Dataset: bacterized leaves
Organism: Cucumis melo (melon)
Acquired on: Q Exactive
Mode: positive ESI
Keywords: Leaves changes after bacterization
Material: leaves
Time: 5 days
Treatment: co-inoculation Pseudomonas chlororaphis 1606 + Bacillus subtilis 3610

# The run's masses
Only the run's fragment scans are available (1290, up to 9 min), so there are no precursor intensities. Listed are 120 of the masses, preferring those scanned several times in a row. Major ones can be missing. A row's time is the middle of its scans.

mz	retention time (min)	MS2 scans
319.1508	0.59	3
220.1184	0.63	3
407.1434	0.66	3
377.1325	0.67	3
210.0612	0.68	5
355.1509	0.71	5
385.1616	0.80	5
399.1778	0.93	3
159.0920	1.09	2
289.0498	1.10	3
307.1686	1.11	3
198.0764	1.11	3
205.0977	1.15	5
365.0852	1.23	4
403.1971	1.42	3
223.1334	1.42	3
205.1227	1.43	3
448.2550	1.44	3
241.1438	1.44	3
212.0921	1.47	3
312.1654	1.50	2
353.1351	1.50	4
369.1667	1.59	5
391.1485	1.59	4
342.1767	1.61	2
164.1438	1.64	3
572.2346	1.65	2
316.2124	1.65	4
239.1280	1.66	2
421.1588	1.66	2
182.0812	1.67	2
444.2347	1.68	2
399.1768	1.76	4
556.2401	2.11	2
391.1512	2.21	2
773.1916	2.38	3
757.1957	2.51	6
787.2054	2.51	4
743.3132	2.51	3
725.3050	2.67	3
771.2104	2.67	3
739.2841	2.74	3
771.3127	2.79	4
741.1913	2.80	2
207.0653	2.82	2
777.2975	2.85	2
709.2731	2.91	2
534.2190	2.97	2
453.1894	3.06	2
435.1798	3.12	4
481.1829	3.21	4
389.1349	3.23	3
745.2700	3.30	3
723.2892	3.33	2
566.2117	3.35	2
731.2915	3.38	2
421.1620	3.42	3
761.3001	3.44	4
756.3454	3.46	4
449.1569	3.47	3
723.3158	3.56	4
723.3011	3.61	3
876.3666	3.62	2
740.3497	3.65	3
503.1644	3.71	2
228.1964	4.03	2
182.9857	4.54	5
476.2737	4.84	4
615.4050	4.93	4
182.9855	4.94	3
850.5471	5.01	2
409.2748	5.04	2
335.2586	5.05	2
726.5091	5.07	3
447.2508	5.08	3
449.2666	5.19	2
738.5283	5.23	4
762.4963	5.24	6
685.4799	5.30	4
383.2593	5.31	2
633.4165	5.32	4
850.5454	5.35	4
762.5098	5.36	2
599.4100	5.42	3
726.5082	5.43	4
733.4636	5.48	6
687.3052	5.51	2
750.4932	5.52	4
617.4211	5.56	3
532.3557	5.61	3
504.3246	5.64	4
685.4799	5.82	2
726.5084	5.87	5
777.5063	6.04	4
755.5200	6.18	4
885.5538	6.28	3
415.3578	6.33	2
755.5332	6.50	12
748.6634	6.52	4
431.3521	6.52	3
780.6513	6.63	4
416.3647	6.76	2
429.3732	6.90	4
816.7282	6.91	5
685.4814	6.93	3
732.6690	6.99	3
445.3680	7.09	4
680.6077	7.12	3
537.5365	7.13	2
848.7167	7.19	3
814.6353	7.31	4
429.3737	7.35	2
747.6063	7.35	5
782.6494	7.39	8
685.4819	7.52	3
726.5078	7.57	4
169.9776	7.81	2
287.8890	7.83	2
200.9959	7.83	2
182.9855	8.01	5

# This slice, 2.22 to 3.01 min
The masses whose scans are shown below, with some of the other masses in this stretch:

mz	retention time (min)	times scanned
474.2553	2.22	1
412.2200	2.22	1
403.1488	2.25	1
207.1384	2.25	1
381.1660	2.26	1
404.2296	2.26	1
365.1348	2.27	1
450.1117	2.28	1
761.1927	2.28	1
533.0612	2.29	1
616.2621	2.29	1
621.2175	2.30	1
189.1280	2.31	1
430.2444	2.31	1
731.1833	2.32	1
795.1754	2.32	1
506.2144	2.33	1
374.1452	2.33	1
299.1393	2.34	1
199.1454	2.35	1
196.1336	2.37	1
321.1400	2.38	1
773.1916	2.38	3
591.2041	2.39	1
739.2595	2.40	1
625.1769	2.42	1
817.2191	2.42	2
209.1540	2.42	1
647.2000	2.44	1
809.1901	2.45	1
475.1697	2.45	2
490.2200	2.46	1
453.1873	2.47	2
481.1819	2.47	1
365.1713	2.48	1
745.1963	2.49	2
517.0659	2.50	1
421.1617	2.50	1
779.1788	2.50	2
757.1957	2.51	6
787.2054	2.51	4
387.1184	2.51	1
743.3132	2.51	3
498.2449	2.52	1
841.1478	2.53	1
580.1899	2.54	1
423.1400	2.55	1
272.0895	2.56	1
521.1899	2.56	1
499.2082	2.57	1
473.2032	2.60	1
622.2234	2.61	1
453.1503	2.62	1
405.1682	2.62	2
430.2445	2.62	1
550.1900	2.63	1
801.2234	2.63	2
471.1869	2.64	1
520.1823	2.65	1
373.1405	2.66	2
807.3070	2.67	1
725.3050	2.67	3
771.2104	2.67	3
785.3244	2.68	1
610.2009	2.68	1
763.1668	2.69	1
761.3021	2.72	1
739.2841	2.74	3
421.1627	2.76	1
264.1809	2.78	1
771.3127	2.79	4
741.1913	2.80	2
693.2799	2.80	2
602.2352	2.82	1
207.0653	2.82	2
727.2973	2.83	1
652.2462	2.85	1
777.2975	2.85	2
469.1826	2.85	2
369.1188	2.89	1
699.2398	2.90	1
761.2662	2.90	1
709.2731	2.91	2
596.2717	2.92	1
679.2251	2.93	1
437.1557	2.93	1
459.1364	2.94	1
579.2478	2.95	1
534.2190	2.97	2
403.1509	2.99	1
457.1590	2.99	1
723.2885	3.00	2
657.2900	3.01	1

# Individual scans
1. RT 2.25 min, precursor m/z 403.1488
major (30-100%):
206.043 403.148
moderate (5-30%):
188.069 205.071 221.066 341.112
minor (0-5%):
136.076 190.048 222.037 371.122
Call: Ion formula C18H24N2NaO7+; adduct and structure open. This ion alone may not settle the call. (p = 0.97).
Assigned peaks:
  188.069 C9H11NNaO2+
  205.071 C8H13O6+
  206.043 C8H9NNaO4+
  221.066 C8H13O7+
  341.112 C16H18N2NaO5+ loss of C2H6O2
  403.148 C18H24N2NaO7+ precursor

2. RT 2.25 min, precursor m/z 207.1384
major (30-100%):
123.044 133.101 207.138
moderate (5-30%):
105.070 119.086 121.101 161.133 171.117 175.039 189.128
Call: Ion formula C13H19O2+; adduct and structure open. (p = 1.00).
Assigned peaks:
  105.070 C8H9+
  119.086 C9H11+ loss of C4H8O2
  121.101 C9H13+ loss of C4H6O2
  123.044 C7H7O2+ loss of C6H12
  133.101 C10H13+ loss of C3H6O2
  161.133 C12H17+ loss of CH2O2
  171.117 C13H15+ loss of 2 H2O
  189.128 C13H17O+ loss of H2O
  207.138 C13H19O2+ precursor

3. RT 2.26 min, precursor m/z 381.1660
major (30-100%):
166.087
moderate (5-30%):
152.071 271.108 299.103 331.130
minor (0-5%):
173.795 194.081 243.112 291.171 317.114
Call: Likely formula C18H24N2O7 ([M+H]+, ion C18H25N2O7+). (p = 0.71).
Assigned peaks:
  152.071 C8H10NO2+
  166.087 C9H12NO2+
  243.112 C14H15N2O2+
  271.108 C15H15N2O3+
  299.103 C16H15N2O4+
  317.114 C16H17N2O5+
  331.130 C17H19N2O5+

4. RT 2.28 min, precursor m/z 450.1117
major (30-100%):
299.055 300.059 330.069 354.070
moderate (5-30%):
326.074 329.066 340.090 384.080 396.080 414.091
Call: Formula only (level 4): C21H13F2N7O3, [M+H]+.
Assigned peaks:
  300.059 C15H8F2N3O2+
  330.069 C16H10F2N3O3+
  340.090 C18H12F2N3O2+
  354.070 C18H10F2N3O3+ loss of C3H4N4
  414.091 C21H10F2N7O+ loss of 2 H2O

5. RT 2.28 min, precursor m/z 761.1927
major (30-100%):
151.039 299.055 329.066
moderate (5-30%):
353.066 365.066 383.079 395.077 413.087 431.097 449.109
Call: Likely formula C35H36O19 ([M+H]+, ion C35H37O19+). (p = 1.00). Likely class: Flavonoids.
Assigned peaks:
  151.039 C8H7O3+
  299.055 C16H11O6+
  329.066 C17H13O7+
  353.066 C19H13O7+
  365.066 C20H13O7+
  395.077 C21H15O8+
  413.087 C21H17O9+
  431.097 C21H19O10+
  449.109 C21H21O11+
Chance of each structure for C35H36O19 [M+H]+:
  COc1cc(C(=O)OCC2OC(OC3C(c4c(O)cc5oc(-c6ccc(O)c(O)c6)cc(=O)c5c4O)OC(CO)C(O)C3O)C(O)C(O)C2O)ccc1O (in silico) (0.16)
  COc1cc(C(=O)OCC2OC(Oc3cc4oc(-c5ccc(O)c(O)c5)cc(=O)c4c(O)c3C3OC(CO)C(O)C(O)C3O)C(O)C(O)C2O)ccc1O (in silico) (0.06)
  none of these (0.78)

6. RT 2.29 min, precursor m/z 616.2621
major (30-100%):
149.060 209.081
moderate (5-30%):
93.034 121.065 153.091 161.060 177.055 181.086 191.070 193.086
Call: Tentatively COc1cc(C=CCO)cc(OC)c1OC(CO)C(O)c1cc(OC)c(OC2OC(CO)C(O)C(O)C2O)c(OC)c1 or a related isomer (C28H38O14, [M+NH4]+). (p = 0.52). Likely class: Lignan glycosides.
Assigned peaks:
  93.034 C6H5O+
  121.065 C8H9O+
  149.060 C9H9O2+
  153.091 C9H13O2+
  161.060 C10H9O2+
  177.055 C10H9O3+
  181.086 C10H13O3+
  191.070 C11H11O3+
  193.086 C11H13O3+
  209.081 C11H13O4+
Chance of each structure for C28H38O14 [M+NH4]+:
  COc1cc(C=CCO)cc(OC)c1OC(CO)C(O)c1cc(OC)c(OC2OC(CO)C(O)C(O)C2O)c(OC)c1 (0.11)
  COc1cc(C(O)C(COC2OC(CO)C(O)C(O)C2O)Oc2c(OC)cc(C=CCO)cc2OC)cc(OC)c1O (0.09)
  COc1cc(C(O)C(CO)Oc2c(OC)cc(C=CCOC3OC(CO)C(O)C(O)C3O)cc2OC)cc(OC)c1O (0.04)
  COc1cc(C(O)C(COC2C(O)OC(CO)C(O)C2O)Oc2c(OC)cc(C=CCO)cc2OC)cc(OC)c1O (0.03)
  none of these (0.73)

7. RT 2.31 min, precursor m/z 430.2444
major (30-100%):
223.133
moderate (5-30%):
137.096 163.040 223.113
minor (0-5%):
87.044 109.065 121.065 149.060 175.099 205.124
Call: Tentative composition C21H36NO8+. (p = 0.66).
Assigned peaks:
  137.096 C9H13O+
  163.040 C9H7O3+
  223.113 C16H15O+
  223.133 C13H19O3+

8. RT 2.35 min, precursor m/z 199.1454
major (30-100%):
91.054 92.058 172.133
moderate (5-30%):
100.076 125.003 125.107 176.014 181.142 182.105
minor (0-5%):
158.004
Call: Tentative composition C10H19N2O2+. The call may need more than this one scan. (p = 0.54).
Assigned peaks:
  91.054 C7H7+
  100.076 C5H10NO+ loss of C5H9NO
  125.107 C7H13N2+ loss of C3H6O2
  172.133 C9H18NO2+ loss of HCN

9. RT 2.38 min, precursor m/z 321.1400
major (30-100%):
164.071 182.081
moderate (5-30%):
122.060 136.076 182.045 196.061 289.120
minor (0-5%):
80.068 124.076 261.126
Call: By mass alone: 136.076 C8H10NO+, 122.060 C7H8NO+. Formula candidates: C13H26N2O3PS+ 0.22; C11H21N4O7+ 0.08.

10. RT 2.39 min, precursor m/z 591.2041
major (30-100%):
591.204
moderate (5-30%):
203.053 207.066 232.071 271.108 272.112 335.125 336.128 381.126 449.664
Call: Likely formula C27H36O13 ([M+Na]+, ion C27H36NaO13+). A better scan would help confirm this. (p = 0.89).
Assigned peaks:
  203.053 C6H12NaO6+
  207.066 C11H11O4+
  232.071 C11H13NaO4+•
  335.125 C19H20NaO4+
  591.204 C27H36NaO13+ precursor
Chance of each structure for C27H36O13 [M+Na]+:
  Guaiacylglycerol beta-sinapyl ether 7-O-glucoside, COc1cc(C(OC2OC(CO)C(O)C(O)C2O)C(CO)Oc2c(OC)cc(C=CCO)cc2OC)ccc1O (0.37)
  COc1cc(C=CCO)ccc1OC(CO)C(OC1OC(CO)C(O)C(O)C1O)c1cc(OC)c(O)c(OC)c1 (0.11)
  Citrusin B, COc1cc(C(O)C(CO)Oc2c(OC)cc(C=CCO)cc2OC)ccc1OC1OC(CO)C(O)C(O)C1O (0.05)
  none of these (0.47)

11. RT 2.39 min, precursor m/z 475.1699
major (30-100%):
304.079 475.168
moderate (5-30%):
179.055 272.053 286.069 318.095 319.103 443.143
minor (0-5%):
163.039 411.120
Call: Losses from the precursor: CH4O to 443.143. Formula candidates: C21H28N2NaO9+ 0.22.

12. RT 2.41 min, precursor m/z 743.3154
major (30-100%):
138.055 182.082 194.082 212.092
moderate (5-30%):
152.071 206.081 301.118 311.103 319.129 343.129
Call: By mass alone: 152.071 C8H10NO2+, 138.055 C7H8NO2+.

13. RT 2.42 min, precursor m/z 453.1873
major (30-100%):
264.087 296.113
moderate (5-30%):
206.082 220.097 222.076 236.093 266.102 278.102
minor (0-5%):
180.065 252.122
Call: Formula candidates: C21H29N2O9+ 0.70. Top candidate: [M+H]+ of C21H28N2O9. If C21H29N2O9+: fragments: 296.113 C14H18NO6+, 278.102 C14H16NO5+, 266.102 C13H16NO5+, 264.087 C13H14NO5+, 252.122 C13H18NO4+, 236.093 C12H14NO4+, 222.076 C11H12NO4+, 220.097 C12H14NO3+, 206.082 C11H12NO3+, 180.065 C9H10NO3+.

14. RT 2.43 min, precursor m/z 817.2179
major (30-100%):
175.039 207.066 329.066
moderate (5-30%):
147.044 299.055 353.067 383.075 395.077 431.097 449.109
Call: Tentatively 7-O-(6-sinapoylglucosyl)isoorientin, COc1cc(C=CC(=O)OCC2OC(Oc3cc4oc(-c5ccc(O)c(O)c5)cc(=O)c4c(O)c3C3OC(CO)C(O)C(O)C3O)C(O)C(O)C2O)cc(OC)c1O or a related isomer (C38H40O20, [M+H]+). (p = 0.53). Likely class: Flavonoids.
Assigned peaks:
  147.044 C9H7O2+
  175.039 C10H7O3+
  207.066 C11H11O4+
  299.055 C16H11O6+
  329.066 C17H13O7+
  353.067 C19H13O7+
  395.077 C21H15O8+
  431.097 C21H19O10+
  449.109 C21H21O11+
Chance of each structure for C38H40O20 [M+H]+:
  7-O-(6-sinapoylglucosyl)isoorientin, COc1cc(C=CC(=O)OCC2OC(Oc3cc4oc(-c5ccc(O)c(O)c5)cc(=O)c4c(O)c3C3OC(CO)C(O)C(O)C3O)C(O)C(O)C2O)cc(OC)c1O (0.27)
  none of these (0.73)

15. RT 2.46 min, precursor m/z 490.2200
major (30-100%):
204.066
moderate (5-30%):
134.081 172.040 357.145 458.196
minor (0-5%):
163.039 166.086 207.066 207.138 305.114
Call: By mass alone: 134.081 C5H12NO3+. Formula candidates: C24H32N3O8+ 0.09.

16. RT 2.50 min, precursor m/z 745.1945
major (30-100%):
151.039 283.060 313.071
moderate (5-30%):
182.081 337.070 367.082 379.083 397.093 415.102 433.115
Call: Formula candidates: C30H37N2O20+ 0.32.

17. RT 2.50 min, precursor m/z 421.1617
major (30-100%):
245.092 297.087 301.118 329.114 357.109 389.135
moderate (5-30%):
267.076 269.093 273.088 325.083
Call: Likely metal adduct ion. (p = 0.59)

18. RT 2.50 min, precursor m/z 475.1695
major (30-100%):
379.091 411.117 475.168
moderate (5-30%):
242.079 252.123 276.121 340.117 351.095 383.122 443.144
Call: Losses from the precursor: CH4O to 443.144. Formula candidates: C21H28N2NaO9+ 0.12.

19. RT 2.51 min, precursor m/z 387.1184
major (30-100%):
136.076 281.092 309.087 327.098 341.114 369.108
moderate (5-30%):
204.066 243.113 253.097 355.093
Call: Losses from the precursor: H2O to 369.108, CH4O to 355.093, C2H4O2 to 327.098. Formula candidates: C19H19N2O7+ 0.85. Top candidate: [M+H]+ of C19H18N2O7. If C19H19N2O7+: fragments: 369.108 C19H17N2O6+, 355.093 C18H15N2O6+, 341.114 C18H17N2O5+, 327.098 C17H15N2O5+, 309.087 C17H13N2O4+, 281.092 C16H13N2O3+, 253.097 C15H13N2O2+, 243.113 C14H15N2O2+, 204.066 C11H10NO3+, 136.076 C8H10NO+.

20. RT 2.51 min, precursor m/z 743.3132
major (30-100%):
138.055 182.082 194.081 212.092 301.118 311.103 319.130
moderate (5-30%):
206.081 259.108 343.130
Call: By mass alone: 138.055 C7H8NO2+.

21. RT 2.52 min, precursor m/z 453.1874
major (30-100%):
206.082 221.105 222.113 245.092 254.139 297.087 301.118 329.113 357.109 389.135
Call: Tentative composition C21H29N2O9+. (p = 0.59).
Assigned peaks:
  206.082 C11H12NO3+
  221.105 C12H15NO3+•
  222.113 C12H16NO3+
  245.092 C13H13N2O3+
  254.139 C13H20NO4+
  301.118 C16H17N2O4+
  357.109 C18H17N2O6+
  389.135 C19H21N2O7+

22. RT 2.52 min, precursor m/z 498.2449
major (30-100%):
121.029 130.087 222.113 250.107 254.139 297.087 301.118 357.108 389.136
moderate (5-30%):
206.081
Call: By mass alone: 130.087 C6H12NO2+.

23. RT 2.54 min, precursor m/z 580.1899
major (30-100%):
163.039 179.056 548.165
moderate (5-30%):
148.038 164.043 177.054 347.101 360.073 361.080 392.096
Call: No annotation.

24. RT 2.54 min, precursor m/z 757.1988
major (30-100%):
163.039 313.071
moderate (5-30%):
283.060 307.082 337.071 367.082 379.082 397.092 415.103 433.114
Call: Tentatively O=C(C=Cc1ccc(O)c(O)c1)OCC1OC(OC2C(c3c(O)cc4oc(-c5ccc(O)cc5)cc(=O)c4c3O)OC(CO)C(O)C2O)C(O)C(O)C1O or a related isomer (C36H36O18, [M+H]+). (p = 0.53). Likely class: Flavonoids.
Assigned peaks:
  163.039 C9H7O3+
  283.060 C16H11O5+
  307.082 C15H15O7+
  313.071 C17H13O6+
  337.071 C19H13O6+
  367.082 C20H15O7+
  379.082 C21H15O7+
  397.092 C21H17O8+
  415.103 C21H19O9+
  433.114 C21H21O10+
Chance of each structure for C36H36O18 [M+H]+:
  O=C(C=Cc1ccc(O)c(O)c1)OCC1OC(OC2C(c3c(O)cc4oc(-c5ccc(O)cc5)cc(=O)c4c3O)OC(CO)C(O)C2O)C(O)C(O)C1O (0.23)
  Isovitexin 7-O-(6'''-caffeoyl)-glucopyranoside, O=C(C=Cc1ccc(O)c(O)c1)OCC1OC(Oc2cc3oc(-c4ccc(O)cc4)cc(=O)c3c(O)c2C2OC(CO)C(O)C(O)C2O)C(O)C(O)C1O (0.08)
  none of these (0.69)

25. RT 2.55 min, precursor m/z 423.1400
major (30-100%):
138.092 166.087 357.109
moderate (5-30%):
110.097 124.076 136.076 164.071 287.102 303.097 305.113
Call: Formula candidates: C19H23N2O9+ 0.62. Top candidate: [M+H]+ of C19H22N2O9. If C19H23N2O9+: assigned ions: 357.109 C18H17N2O6+, 305.113 C15H17N2O5+, 303.097 C15H15N2O5+, 287.102 C15H15N2O4+, 166.087 C9H12NO2+, 164.071 C9H10NO2+, 138.092 C8H12NO+, 136.076 C8H10NO+, 124.076 C7H10NO+, 110.097 C7H12N+.

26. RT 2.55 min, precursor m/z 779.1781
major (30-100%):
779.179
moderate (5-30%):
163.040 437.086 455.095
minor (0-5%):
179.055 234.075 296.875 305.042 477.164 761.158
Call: Elutes with scan 24, and the two masses fit one molecule, C36H36O18, as [M+H]+ there and [M+Na]+ here. Going by this scan only: Tentatively Isovitexin 7-O-(6'''-caffeoyl)-glucopyranoside, O=C(C=Cc1ccc(O)c(O)c1)OCC1OC(Oc2cc3oc(-c4ccc(O)cc4)cc(=O)c3c(O)c2C2OC(CO)C(O)C(O)C2O)C(O)C(O)C1O or a related isomer (C36H36O18, [M+Na]+). (p = 0.51). Likely class: Flavonoids. A better scan would help confirm this.
Assigned peaks:
  163.040 C9H7O3+
  179.055 C6H11O6+
  305.042 C16H10NaO5+
  455.095 C21H20NaO10+
  779.179 C36H36NaO18+ precursor
Chance of each structure for C36H36O18 [M+Na]+:
  Isovitexin 7-O-(6'''-caffeoyl)-glucopyranoside, O=C(C=Cc1ccc(O)c(O)c1)OCC1OC(Oc2cc3oc(-c4ccc(O)cc4)cc(=O)c3c(O)c2C2OC(CO)C(O)C(O)C2O)C(O)C(O)C1O (0.11)
  O=C(C=Cc1ccc(O)c(O)c1)OCC1OC(OC2C(c3c(O)cc4oc(-c5ccc(O)cc5)cc(=O)c4c3O)OC(CO)C(O)C2O)C(O)C(O)C1O (0.05)
  none of these (0.84)

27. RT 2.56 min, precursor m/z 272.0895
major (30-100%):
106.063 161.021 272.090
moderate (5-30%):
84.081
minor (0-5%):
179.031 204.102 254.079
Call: Likely formula C13H15NO4 ([M+Na]+, ion C13H15NNaO4+). (p = 0.78).
Assigned peaks:
  84.081 C5H10N+
  106.063 C5H9NNa+
  161.021 C7H6NaO3+
  204.102 C12H14NO2+ loss of CHNaO2
  254.079 C13H13NNaO3+ loss of H2O
  272.090 C13H15NNaO4+ precursor
Chance of each structure for C13H15NO4 [M+Na]+:
  1-(3-hydroxybenzoyl)piperidine-2-carboxylic acid, O=C(O)C1CCCCN1C(=O)c1cccc(O)c1 (0.17)
  none of these (0.83)

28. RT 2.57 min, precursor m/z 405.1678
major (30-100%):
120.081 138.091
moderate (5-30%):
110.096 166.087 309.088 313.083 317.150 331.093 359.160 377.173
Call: By mass alone: 166.087 C9H12NO2+, 138.091 C8H12NO+, 120.081 C8H10N+, 110.096 C7H12N+. Formula candidates: C20H25N2O7+ 0.35.

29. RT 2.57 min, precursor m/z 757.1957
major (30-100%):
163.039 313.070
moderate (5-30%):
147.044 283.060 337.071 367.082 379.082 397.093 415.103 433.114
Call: Tentatively O=C(C=Cc1ccc(O)c(O)c1)OCC1OC(OC2C(c3c(O)cc4oc(-c5ccc(O)cc5)cc(=O)c4c3O)OC(CO)C(O)C2O)C(O)C(O)C1O or a related isomer (C36H36O18, [M+H]+). (p = 0.53). Likely class: Flavonoids.
Assigned peaks:
  147.044 C9H7O2+
  163.039 C9H7O3+
  283.060 C16H11O5+
  313.070 C17H13O6+
  337.071 C19H13O6+
  367.082 C20H15O7+
  379.082 C21H15O7+
  397.093 C21H17O8+
  415.103 C21H19O9+
  433.114 C21H21O10+
Chance of each structure for C36H36O18 [M+H]+:
  O=C(C=Cc1ccc(O)c(O)c1)OCC1OC(OC2C(c3c(O)cc4oc(-c5ccc(O)cc5)cc(=O)c4c3O)OC(CO)C(O)C2O)C(O)C(O)C1O (0.23)
  Isovitexin 7-O-(6'''-caffeoyl)-glucopyranoside, O=C(C=Cc1ccc(O)c(O)c1)OCC1OC(Oc2cc3oc(-c4ccc(O)cc4)cc(=O)c3c(O)c2C2OC(CO)C(O)C(O)C2O)C(O)C(O)C1O (0.08)
  none of these (0.69)

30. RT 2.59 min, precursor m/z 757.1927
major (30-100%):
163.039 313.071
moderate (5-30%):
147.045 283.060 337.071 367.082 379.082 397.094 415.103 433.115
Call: Formula candidates: C43H33O13+ 0.56. Top candidate: [M+H]+ of C43H32O13. If C43H33O13+: assigned product ions: 433.115 C21H21O10+, 415.103 C21H19O9+, 397.094 C21H17O8+, 379.082 C21H15O7+, 367.082 C20H15O7+, 337.071 C19H13O6+, 313.071 C17H13O6+, 283.060 C16H11O5+, 163.039 C9H7O3+, 147.045 C9H7O2+.

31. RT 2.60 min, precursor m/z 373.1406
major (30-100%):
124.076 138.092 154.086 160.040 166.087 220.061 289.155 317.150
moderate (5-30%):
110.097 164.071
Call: Likely metal adduct ion. (p = 0.62)

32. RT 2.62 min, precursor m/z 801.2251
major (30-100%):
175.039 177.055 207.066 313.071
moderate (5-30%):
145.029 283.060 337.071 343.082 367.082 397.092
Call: Tentatively 6'''-O-Sinapoylsaponarin, COc1cc(C=CC(=O)OCC2OC(Oc3cc4oc(-c5ccc(O)cc5)cc(=O)c4c(O)c3C3OC(CO)C(O)C(O)C3O)C(O)C(O)C2O)cc(OC)c1O or a related isomer (C38H40O19, [M+H]+). (p = 0.52). Likely class: Flavonoids.
Assigned peaks:
  145.029 C9H5O2+
  175.039 C10H7O3+
  177.055 C10H9O3+
  207.066 C11H11O4+
  283.060 C16H11O5+
  313.071 C17H13O6+
  337.071 C19H13O6+
  343.082 C18H15O7+
  367.082 C20H15O7+
  397.092 C21H17O8+
Chance of each structure for C38H40O19 [M+H]+:
  6'''-O-Sinapoylsaponarin, COc1cc(C=CC(=O)OCC2OC(Oc3cc4oc(-c5ccc(O)cc5)cc(=O)c4c(O)c3C3OC(CO)C(O)C(O)C3O)C(O)C(O)C2O)cc(OC)c1O (0.15)
  2''-O-(6-sinapoylglucosyl)isovitexin, COc1cc(C=CC(=O)OCC2OC(OC3C(c4c(O)cc5oc(-c6ccc(O)cc6)cc(=O)c5c4O)OC(CO)C(O)C3O)C(O)C(O)C2O)cc(OC)c1O (0.09)
  none of these (0.76)

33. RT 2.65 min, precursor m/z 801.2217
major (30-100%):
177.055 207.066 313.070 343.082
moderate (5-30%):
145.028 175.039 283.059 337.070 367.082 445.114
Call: Tentatively 6'''-O-Sinapoylsaponarin, COc1cc(C=CC(=O)OCC2OC(Oc3cc4oc(-c5ccc(O)cc5)cc(=O)c4c(O)c3C3OC(CO)C(O)C(O)C3O)C(O)C(O)C2O)cc(OC)c1O or a related isomer (C38H40O19, [M+H]+). (p = 0.52). Likely class: Flavonoids.
Assigned peaks:
  145.028 C9H5O2+
  175.039 C10H7O3+
  177.055 C10H9O3+
  207.066 C11H11O4+
  313.070 C17H13O6+
  343.082 C18H15O7+
  367.082 C20H15O7+
  445.114 C22H21O10+
Chance of each structure for C38H40O19 [M+H]+:
  6'''-O-Sinapoylsaponarin, COc1cc(C=CC(=O)OCC2OC(Oc3cc4oc(-c5ccc(O)cc5)cc(=O)c4c(O)c3C3OC(CO)C(O)C(O)C3O)C(O)C(O)C2O)cc(OC)c1O (0.14)
  2''-O-(6-sinapoylglucosyl)isovitexin, COc1cc(C=CC(=O)OCC2OC(OC3C(c4c(O)cc5oc(-c6ccc(O)cc6)cc(=O)c5c4O)OC(CO)C(O)C3O)C(O)C(O)C2O)cc(OC)c1O (0.09)
  none of these (0.77)

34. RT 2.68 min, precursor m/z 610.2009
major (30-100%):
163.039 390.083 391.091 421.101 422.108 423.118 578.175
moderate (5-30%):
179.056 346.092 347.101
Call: Losses from the precursor: CH4O to 578.175.

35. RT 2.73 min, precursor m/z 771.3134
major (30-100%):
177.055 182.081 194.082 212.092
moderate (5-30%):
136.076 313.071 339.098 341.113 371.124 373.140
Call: By mass alone: 136.076 C8H10NO+.

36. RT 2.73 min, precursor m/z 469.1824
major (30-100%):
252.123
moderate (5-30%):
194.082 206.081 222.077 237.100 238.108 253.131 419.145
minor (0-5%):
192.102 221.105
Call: Tentative composition C21H29N2O10+. A better scan would help confirm this. (p = 0.85).
Assigned peaks:
  194.082 C10H12NO3+
  206.081 C11H12NO3+
  222.077 C11H12NO4+
  237.100 C12H15NO4+•
  238.108 C12H16NO4+
  252.123 C13H18NO4+
  419.145 C20H23N2O8+

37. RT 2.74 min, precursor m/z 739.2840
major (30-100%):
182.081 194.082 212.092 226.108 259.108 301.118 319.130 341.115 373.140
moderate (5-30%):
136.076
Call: By mass alone: 136.076 C8H10NO+.

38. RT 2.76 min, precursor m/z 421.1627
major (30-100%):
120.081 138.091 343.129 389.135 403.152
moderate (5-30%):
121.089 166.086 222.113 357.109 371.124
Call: Likely formula C20H24N2O8 ([M+H]+, ion C20H25N2O8+). (p = 0.84).
Assigned peaks:
  120.081 C8H10N+
  121.089 C8H11N+•
  138.091 C8H12NO+
  166.086 C9H12NO2+
  222.113 C12H16NO3+
  343.129 C18H19N2O5+ loss of C2H6O3
  357.109 C18H17N2O6+
  371.124 C19H19N2O6+
  389.135 C19H21N2O7+ loss of CH4O
  403.152 C20H23N2O7+ loss of H2O

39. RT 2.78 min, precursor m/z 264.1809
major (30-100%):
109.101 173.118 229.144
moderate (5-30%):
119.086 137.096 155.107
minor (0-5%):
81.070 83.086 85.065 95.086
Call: Tentatively the lipid MG 9:1;O (C12H22O5, [M+NH4]+). (p = 0.57).
Assigned peaks:
  95.086 C7H11+
  109.101 C8H13+
  119.086 C9H11+
  137.096 C9H13O+
  155.107 C9H15O2+
  173.118 C9H17O3+ loss of C3H9NO2
  229.144 C12H21O4+ loss of H2O + NH3

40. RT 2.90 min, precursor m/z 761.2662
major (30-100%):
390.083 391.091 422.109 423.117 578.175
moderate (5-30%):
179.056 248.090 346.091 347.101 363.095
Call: Tentative composition C36H42N4NaO13+. This ion alone may not settle the call. (p = 0.67).
Assigned peaks:
  248.090 C11H15NNaO4+
  347.101 C18H16N2NaO4+
  390.083 C18H16NO9+
  422.109 C19H20NO10+
  578.175 C27H29N3NaO10+

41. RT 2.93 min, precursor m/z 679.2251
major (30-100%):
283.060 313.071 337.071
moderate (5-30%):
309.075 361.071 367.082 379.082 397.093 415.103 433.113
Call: Likely formula C32H38O16 ([M+H]+, ion C32H39O16+). (p = 0.99).
Assigned peaks:
  283.060 C16H11O5+
  309.075 C18H13O5+
  313.071 C17H13O6+
  337.071 C19H13O6+
  361.071 C21H13O6+
  367.082 C20H15O7+
  379.082 C21H15O7+
  397.093 C21H17O8+
  415.103 C21H19O9+
  433.113 C21H21O10+

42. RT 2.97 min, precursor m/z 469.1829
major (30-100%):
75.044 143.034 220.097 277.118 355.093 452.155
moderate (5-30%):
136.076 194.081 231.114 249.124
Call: Ion formula C21H29N2O10+; adduct and structure open. (p = 0.95).
Assigned peaks:
  75.044 C3H7O2+
  136.076 C8H10NO+
  143.034 C6H7O4+
  194.081 C10H12NO3+
  220.097 C12H14NO3+
  231.114 C13H15N2O2+
  249.124 C13H17N2O3+
  277.118 C14H17N2O4+
  355.093 C18H15N2O6+
  452.155 C21H26NO10+ loss of NH3

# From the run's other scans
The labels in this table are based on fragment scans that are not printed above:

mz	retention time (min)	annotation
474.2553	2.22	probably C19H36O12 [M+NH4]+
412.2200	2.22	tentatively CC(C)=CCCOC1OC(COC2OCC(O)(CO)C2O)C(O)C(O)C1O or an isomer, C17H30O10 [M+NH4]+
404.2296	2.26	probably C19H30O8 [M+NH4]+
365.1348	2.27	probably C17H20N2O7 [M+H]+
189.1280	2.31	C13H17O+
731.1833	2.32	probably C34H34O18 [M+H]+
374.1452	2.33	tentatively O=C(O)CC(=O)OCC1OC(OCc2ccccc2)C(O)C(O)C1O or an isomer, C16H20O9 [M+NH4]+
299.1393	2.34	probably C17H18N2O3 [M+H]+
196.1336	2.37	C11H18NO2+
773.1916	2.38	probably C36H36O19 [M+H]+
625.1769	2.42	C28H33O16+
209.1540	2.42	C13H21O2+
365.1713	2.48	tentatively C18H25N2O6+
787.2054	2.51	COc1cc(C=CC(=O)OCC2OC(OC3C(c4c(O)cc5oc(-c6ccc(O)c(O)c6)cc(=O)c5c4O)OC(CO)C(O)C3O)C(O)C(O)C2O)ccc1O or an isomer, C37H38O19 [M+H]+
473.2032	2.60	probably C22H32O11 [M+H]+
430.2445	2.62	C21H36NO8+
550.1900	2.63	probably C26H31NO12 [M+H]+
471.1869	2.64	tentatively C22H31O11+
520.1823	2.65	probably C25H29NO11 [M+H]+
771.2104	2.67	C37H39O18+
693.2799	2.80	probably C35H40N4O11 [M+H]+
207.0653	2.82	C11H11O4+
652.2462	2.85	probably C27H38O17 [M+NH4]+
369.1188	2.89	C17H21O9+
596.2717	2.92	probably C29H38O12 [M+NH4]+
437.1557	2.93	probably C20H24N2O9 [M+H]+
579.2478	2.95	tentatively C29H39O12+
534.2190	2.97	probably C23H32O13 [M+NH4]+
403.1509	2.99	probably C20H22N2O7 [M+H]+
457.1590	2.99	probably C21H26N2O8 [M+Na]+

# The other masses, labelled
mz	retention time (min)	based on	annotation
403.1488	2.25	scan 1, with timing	probably [M+Na]+ of the molecule that gives 381.1660 (C18H24N2O7)
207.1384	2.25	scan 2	C13H19O2+
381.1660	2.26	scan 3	probably C18H24N2O7 [M+H]+
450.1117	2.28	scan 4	probably C21H13F2N7O3 [M+H]+
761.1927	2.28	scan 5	probably C35H36O19 [M+H]+
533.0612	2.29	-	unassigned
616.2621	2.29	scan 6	tentatively COc1cc(C=CCO)cc(OC)c1OC(CO)C(O)c1cc(OC)c(OC2OC(CO)C(O)C(O)C2O)c(OC)c1 or an isomer, C28H38O14 [M+NH4]+
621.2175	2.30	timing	probably [M+Na]+ of the molecule that gives 616.2621 (C28H38O14)
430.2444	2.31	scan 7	tentatively C21H36NO8+
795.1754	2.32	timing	probably [M+Na]+ of the molecule that gives 773.1916 (C36H36O19)
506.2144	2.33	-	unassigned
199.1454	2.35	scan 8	tentatively C10H19N2O2+
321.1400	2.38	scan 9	unassigned
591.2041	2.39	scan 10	probably C27H36O13 [M+Na]+
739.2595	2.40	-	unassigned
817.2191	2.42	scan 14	tentatively 7-O-(6-sinapoylglucosyl)isoorientin or an isomer, C38H40O20 [M+H]+
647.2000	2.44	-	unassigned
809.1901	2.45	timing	probably [M+Na]+ of the molecule that gives 787.2054 (C37H38O19)
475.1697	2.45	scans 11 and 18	unassigned
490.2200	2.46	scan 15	unassigned
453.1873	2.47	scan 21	tentatively C21H29N2O9+
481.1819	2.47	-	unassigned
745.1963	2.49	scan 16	unassigned
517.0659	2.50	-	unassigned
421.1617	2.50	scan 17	probably a metal adduct ion
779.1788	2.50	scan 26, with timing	tentatively Isovitexin 7-O-(6'''-caffeoyl)-glucopyranoside or an isomer, C36H36O18 [M+Na]+, though it may just be [M+Na]+ of the molecule that gives 757.1957 (C36H36O18)
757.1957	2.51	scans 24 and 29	tentatively O=C(C=Cc1ccc(O)c(O)c1)OCC1OC(OC2C(c3c(O)cc4oc(-c5ccc(O)cc5)cc(=O)c4c3O)OC(CO)C(O)C2O)C(O)C(O)C1O or an isomer, C36H36O18 [M+H]+
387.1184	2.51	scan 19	unassigned
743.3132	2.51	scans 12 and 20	unassigned
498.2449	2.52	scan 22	unassigned
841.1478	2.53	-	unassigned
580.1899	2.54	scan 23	unassigned
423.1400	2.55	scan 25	unassigned
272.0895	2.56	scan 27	probably C13H15NO4 [M+Na]+
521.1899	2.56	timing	probably [2M+Na]+ of the molecule that gives 272.0895 (C13H15NO4)
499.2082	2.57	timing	probably [2M+H]+ of the molecule that gives 272.0895 (C13H15NO4)
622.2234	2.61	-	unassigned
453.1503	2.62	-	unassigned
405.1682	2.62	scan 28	unassigned
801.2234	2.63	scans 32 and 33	tentatively 6'''-O-Sinapoylsaponarin or an isomer, C38H40O19 [M+H]+
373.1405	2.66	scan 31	probably a metal adduct ion
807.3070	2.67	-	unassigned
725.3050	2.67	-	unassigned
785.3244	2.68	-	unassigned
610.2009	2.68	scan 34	unassigned
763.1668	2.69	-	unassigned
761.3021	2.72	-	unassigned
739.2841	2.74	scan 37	unassigned
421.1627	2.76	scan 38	probably C20H24N2O8 [M+H]+
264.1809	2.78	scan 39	tentatively MG 9:1;O, C12H22O5 [M+NH4]+
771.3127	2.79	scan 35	unassigned
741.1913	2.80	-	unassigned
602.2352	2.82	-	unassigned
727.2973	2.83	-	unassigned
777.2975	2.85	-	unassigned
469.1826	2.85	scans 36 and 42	tentatively C21H29N2O10+
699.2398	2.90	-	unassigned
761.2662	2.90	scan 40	tentatively C36H42N4NaO13+
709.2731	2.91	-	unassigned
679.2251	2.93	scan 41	probably C32H38O16 [M+H]+
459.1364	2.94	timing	probably [M+Na]+ of the molecule that gives 437.1557 (C20H24N2O9)
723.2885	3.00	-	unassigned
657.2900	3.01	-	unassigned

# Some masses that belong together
- At 2.26 min, 2 masses probably come from one molecule, C18H24N2O7: 381.1660 [M+H]+ and 403.1488 [M+Na]+.
- At 2.29 min, 2 masses probably come from one molecule, tentatively COc1cc(C=CCO)cc(OC)c1OC(CO)C(O)c1cc(OC)c(OC2OC(CO)C(O)C(O)C2O)c(OC)c1 or an isomer (C28H38O14): 616.2621 [M+NH4]+ and 621.2175 [M+Na]+.
- At 2.38 min, 2 masses probably come from one molecule, C36H36O19: 773.1916 [M+H]+ and 795.1754 [M+Na]+.
- At 2.51 min, 2 masses probably come from one molecule, COc1cc(C=CC(=O)OCC2OC(OC3C(c4c(O)cc5oc(-c6ccc(O)c(O)c6)cc(=O)c5c4O)OC(CO)C(O)C3O)C(O)C(O)C2O)ccc1O or an isomer (C37H38O19): 787.2054 [M+H]+ and 809.1901 [M+Na]+.
- At 2.56 min, 3 masses probably come from one molecule, C13H15NO4: 272.0895 [M+Na]+, 499.2082 [2M+H]+ and 521.1899 [2M+Na]+.
- At 2.93 min, 2 masses probably come from one molecule, C20H24N2O9: 437.1557 [M+H]+ and 459.1364 [M+Na]+.